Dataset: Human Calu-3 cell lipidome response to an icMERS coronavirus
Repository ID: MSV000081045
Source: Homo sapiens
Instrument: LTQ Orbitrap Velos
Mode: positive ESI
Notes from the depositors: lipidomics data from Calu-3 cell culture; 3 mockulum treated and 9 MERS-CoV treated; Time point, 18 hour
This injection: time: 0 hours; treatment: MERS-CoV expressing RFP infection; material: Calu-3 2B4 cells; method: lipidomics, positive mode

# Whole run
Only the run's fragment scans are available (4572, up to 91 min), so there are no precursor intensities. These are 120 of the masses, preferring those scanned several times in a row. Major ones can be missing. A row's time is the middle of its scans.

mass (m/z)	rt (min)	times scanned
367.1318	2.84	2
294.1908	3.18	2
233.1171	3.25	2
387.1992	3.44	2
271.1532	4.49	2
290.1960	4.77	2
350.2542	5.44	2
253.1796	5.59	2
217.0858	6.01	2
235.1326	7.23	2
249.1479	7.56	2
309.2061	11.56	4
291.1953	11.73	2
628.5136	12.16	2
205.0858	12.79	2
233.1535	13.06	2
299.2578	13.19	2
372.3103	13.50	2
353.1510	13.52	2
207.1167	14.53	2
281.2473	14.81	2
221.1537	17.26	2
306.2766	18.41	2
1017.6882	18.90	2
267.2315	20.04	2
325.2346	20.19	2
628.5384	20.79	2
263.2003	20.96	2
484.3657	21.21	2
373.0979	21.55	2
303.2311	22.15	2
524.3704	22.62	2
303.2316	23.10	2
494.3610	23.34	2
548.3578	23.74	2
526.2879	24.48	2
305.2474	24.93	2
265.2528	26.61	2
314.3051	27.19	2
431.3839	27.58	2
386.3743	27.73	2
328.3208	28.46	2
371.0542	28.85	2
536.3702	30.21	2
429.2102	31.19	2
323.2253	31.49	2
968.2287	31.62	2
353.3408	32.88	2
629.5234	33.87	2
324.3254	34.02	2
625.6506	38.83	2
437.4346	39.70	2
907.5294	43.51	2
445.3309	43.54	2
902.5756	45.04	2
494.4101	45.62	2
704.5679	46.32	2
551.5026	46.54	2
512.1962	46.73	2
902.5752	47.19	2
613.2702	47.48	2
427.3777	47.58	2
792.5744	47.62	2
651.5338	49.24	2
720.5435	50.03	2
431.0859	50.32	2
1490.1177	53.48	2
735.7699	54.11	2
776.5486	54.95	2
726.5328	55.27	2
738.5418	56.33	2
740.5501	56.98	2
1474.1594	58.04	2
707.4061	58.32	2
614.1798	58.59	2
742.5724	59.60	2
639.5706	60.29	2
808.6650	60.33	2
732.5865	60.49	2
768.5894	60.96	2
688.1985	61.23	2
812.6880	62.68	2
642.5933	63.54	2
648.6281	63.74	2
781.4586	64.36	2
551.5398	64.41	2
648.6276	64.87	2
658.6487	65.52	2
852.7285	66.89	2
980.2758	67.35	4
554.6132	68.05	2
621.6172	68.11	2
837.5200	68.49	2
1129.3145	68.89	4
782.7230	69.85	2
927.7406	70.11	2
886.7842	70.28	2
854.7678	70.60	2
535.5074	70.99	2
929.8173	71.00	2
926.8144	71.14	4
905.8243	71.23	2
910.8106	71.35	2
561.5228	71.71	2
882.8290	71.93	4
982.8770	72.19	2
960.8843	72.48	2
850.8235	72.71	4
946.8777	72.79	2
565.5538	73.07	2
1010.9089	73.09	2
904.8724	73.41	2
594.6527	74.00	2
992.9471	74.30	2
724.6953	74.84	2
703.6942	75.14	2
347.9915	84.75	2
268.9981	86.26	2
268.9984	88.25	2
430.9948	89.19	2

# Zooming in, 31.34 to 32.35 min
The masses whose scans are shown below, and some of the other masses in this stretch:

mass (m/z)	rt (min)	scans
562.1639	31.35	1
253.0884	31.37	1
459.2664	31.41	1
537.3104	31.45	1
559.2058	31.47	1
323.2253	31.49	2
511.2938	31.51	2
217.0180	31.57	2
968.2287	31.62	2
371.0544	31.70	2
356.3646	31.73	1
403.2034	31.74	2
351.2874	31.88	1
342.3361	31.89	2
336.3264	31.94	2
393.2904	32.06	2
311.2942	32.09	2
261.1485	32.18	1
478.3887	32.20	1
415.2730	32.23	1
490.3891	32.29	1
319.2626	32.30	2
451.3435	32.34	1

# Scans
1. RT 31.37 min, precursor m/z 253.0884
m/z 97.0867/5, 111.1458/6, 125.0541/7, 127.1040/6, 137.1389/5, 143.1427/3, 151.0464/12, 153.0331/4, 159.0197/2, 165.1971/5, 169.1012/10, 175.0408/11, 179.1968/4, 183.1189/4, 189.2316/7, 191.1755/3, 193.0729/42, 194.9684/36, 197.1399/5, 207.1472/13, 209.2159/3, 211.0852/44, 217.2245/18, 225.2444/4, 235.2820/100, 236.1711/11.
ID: Neutral losses: C6H6 to 175.0408.

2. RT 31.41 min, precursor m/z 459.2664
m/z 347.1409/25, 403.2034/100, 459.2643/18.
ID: Best ion formula, uncertain: C27H40O4P+.
Annotated peaks:
  m/z 347.1409 C19H24O4P+ (loss of C8H16)
  m/z 403.2034 C23H32O4P+ (loss of C4H8)
  m/z 459.2643 precursor

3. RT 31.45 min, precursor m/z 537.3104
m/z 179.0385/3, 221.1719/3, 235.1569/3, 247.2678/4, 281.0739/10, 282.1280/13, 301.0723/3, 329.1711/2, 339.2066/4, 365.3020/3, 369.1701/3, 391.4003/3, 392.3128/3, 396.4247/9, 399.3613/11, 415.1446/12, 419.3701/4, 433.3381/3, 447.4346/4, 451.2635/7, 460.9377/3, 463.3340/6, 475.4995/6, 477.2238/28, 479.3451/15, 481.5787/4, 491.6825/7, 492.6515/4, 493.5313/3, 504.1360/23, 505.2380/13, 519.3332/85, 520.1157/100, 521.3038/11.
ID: Best ion formula, uncertain: C31H47NaO4P+. Another ion of the same compound would help confirm this.

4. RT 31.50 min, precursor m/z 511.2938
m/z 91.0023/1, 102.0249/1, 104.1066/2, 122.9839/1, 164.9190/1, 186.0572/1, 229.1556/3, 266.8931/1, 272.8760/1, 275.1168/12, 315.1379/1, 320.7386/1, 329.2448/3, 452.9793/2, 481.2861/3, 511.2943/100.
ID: Likely formula C29H45O4P ([M+Na]+, ion C29H45NaO4P+). Another ion of the same compound would help confirm this.
Annotated peaks:
  m/z 122.9839 C2H4O4P+
  m/z 229.1556 C14H22NaO+
  m/z 511.2943 precursor

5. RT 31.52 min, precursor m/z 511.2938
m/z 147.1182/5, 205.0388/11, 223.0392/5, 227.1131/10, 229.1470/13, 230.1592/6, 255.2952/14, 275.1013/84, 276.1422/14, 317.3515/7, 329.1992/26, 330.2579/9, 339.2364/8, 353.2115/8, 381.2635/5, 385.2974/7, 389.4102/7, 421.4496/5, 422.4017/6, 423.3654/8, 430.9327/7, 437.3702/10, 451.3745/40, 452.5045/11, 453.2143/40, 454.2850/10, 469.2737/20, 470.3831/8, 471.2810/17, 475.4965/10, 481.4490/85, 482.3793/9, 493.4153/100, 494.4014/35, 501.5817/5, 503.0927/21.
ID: Composition C29H45NaO4P+; not identified further. Another ion of the same compound would help confirm this.

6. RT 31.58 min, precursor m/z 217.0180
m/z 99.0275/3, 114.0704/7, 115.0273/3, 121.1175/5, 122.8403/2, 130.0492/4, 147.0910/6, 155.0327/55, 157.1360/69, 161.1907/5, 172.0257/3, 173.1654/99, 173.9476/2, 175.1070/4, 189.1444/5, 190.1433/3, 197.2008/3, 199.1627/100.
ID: Not annotated.

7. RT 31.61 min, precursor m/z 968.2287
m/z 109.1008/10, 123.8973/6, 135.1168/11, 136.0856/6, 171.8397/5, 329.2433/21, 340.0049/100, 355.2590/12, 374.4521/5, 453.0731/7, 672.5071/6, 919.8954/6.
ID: Small ions: 135.1168 C10H15+, 109.1008 C8H13+.

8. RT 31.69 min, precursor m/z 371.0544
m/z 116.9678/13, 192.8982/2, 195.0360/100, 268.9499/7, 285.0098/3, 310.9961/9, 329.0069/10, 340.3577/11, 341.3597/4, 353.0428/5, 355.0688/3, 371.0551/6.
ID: Reads as metal adduct ion. This scan alone may not settle the call.

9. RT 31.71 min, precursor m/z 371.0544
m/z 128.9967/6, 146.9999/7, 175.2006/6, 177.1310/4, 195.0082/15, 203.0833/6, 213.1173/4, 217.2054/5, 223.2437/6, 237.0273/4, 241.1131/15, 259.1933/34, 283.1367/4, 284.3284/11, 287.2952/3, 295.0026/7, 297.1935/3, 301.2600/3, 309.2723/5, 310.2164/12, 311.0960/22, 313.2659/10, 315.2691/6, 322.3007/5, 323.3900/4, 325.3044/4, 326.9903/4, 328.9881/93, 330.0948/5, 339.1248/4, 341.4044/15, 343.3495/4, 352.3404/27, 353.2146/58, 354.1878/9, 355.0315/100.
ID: Reads as metal adduct ion. This scan alone may not settle the call.

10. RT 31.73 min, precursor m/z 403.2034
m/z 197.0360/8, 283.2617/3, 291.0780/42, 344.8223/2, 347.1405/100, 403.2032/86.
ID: Best ion formula, uncertain: C23H32O4P+.
Chance of each structure for C23H31O4P [M+H]+:
  Cc1cc2c(c(C(C)(C)C)c1)OP(=O)(O)Oc1c(cc(C)cc1C(C)(C)C)C2 27%
  other 73%
Annotated peaks:
  m/z 197.0360 C9H10O3P+
  m/z 291.0780 C15H16O4P+ (loss of C8H16)
  m/z 347.1405 C19H24O4P+ (loss of C4H8)
  m/z 403.2032 precursor

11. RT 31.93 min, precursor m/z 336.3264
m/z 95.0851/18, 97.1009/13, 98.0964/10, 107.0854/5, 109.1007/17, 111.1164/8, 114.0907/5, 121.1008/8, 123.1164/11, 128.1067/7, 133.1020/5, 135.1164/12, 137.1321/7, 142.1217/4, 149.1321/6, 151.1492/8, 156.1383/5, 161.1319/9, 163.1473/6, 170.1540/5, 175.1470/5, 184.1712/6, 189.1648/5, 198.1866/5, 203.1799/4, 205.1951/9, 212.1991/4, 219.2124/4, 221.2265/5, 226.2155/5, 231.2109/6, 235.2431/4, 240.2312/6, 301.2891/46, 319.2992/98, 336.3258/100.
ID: Composition C22H42NO+; not identified further.
Annotated peaks:
  m/z 95.0851 C7H11+
  m/z 97.1009 C7H13+
  m/z 98.0964 C6H12N+
  m/z 107.0854 C8H11+
  m/z 109.1007 C8H13+
  m/z 111.1164 C8H15+
  m/z 114.0907 C6H12NO+
  m/z 121.1008 C9H13+
  m/z 123.1164 C9H15+
  m/z 128.1067 C7H14NO+
  m/z 133.1020 C10H13+
  m/z 135.1164 C10H15+
  m/z 137.1321 C10H17+ (loss of C12H25NO)
  m/z 142.1217 C8H16NO+ (loss of C14H26)
  m/z 149.1321 C11H17+ (loss of C11H25NO)
  m/z 156.1383 C9H18NO+ (loss of C13H24)
  m/z 161.1319 C12H17+
  m/z 163.1473 C12H19+ (loss of C10H23NO)
  m/z 170.1540 C10H20NO+ (loss of C12H22)
  m/z 205.1951 C15H25+ (loss of C7H17NO)
  m/z 221.2265 C16H29+ (loss of C6H13NO)
  m/z 226.2155 C14H28NO+ (loss of C8H14)
  m/z 240.2312 C15H30NO+ (loss of C7H12)
  m/z 301.2891 C22H37+ (loss of H2O + NH3)
  m/z 319.2992 C22H39O+ (loss of NH3)
  m/z 336.3258 precursor

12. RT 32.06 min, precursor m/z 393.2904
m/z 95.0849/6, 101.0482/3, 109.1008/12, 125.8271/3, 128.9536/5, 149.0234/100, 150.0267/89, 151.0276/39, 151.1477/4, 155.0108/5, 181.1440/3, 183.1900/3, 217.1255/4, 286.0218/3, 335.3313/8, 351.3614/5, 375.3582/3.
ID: Small ions: 109.1008 C8H13+, 95.0849 C7H11+.

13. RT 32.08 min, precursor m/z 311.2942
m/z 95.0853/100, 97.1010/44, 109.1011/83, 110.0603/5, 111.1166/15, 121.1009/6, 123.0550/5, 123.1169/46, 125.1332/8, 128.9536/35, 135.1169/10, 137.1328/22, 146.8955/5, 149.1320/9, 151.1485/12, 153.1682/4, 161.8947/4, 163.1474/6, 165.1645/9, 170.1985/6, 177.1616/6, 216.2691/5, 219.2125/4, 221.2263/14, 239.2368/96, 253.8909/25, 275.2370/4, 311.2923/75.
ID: Ranked ion formulas (unconfirmed): C20H39O2+ 0.82. The first would be C20H38O2 as [M+H]+. Assuming C20H39O2+: assigned product ions: 239.2368 C16H31O+, 221.2263 C16H29+, 165.1645 C12H21+, 163.1474 C12H19+, 151.1485 C11H19+, 149.1320 C11H17+, 137.1328 C10H17+, 135.1169 C10H15+, 125.1332 C9H17+, 123.1169 C9H15+, 121.1009 C9H13+, 111.1166 C8H15+, 109.1011 C8H13+, 97.1010 C7H13+, 95.0853 C7H11+.

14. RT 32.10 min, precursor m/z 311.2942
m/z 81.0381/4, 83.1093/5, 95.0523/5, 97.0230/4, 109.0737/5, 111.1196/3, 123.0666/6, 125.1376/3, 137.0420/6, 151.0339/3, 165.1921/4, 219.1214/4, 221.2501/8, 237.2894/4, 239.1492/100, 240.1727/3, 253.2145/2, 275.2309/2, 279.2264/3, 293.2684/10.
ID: Best ion formula, uncertain: C20H39O2+. This scan alone may not settle the call. Much of the strong signal is not assigned to this ion.

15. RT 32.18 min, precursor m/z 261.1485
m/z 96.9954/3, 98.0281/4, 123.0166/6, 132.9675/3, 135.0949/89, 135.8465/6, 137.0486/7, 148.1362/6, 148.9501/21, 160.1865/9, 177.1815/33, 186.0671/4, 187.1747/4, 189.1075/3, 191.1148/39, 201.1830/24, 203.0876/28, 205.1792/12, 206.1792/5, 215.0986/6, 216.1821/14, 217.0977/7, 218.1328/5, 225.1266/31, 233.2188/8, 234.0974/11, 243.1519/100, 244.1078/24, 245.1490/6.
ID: Best ion formula, uncertain: C16H21O3+. This scan alone may not settle the call. Much of the strong signal is not assigned to this ion.

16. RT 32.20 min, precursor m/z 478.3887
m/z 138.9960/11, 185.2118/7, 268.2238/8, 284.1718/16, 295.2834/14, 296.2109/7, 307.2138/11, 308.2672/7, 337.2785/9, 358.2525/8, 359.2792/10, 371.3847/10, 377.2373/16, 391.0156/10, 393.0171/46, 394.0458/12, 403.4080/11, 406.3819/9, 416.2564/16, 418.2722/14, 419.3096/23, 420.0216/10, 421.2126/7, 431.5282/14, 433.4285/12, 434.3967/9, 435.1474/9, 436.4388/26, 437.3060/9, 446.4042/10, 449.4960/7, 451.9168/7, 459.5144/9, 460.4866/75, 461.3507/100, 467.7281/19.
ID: Best ion formula, uncertain: C29H52NO4+. Much of the strong signal is not assigned to this ion.

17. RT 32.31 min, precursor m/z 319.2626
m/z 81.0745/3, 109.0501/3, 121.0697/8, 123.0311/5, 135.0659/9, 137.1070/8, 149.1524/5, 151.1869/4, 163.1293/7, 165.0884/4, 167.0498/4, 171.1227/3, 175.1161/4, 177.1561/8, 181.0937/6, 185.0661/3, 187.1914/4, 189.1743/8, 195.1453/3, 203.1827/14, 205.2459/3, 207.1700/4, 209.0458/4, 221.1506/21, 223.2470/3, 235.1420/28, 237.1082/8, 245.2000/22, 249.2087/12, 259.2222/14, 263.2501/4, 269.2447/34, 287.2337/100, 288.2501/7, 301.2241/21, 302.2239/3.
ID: Composition C21H35O2+; not identified further. This scan alone may not settle the call. Much of the strong signal is not assigned to this ion.

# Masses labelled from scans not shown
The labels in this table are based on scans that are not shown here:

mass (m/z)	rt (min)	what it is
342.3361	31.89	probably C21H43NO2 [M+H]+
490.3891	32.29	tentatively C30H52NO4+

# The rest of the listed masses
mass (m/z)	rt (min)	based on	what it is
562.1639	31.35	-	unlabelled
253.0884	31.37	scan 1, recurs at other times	unlabelled (perhaps background, or a peak's tail)
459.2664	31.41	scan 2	tentatively C27H40O4P+
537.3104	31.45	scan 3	tentatively C31H47NaO4P+
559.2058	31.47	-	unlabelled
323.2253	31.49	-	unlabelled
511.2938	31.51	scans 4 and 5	probably C29H45O4P [M+Na]+
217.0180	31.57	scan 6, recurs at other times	unlabelled (perhaps background, or a peak's tail)
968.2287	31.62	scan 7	unlabelled
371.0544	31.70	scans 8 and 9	probably a metal adduct ion
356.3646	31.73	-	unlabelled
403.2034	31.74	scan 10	tentatively C23H32O4P+
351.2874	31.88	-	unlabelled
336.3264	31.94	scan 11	C22H42NO+
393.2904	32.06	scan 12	unlabelled
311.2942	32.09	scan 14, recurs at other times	tentatively C20H39O2+ (the spectrum may be mixed) (perhaps background, or a peak's tail)
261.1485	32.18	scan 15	tentatively C16H21O3+ (the spectrum may be mixed)
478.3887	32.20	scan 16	tentatively C29H52NO4+ (the spectrum may be mixed)
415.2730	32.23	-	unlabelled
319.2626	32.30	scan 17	probably C21H35O2+ (the spectrum may be mixed)
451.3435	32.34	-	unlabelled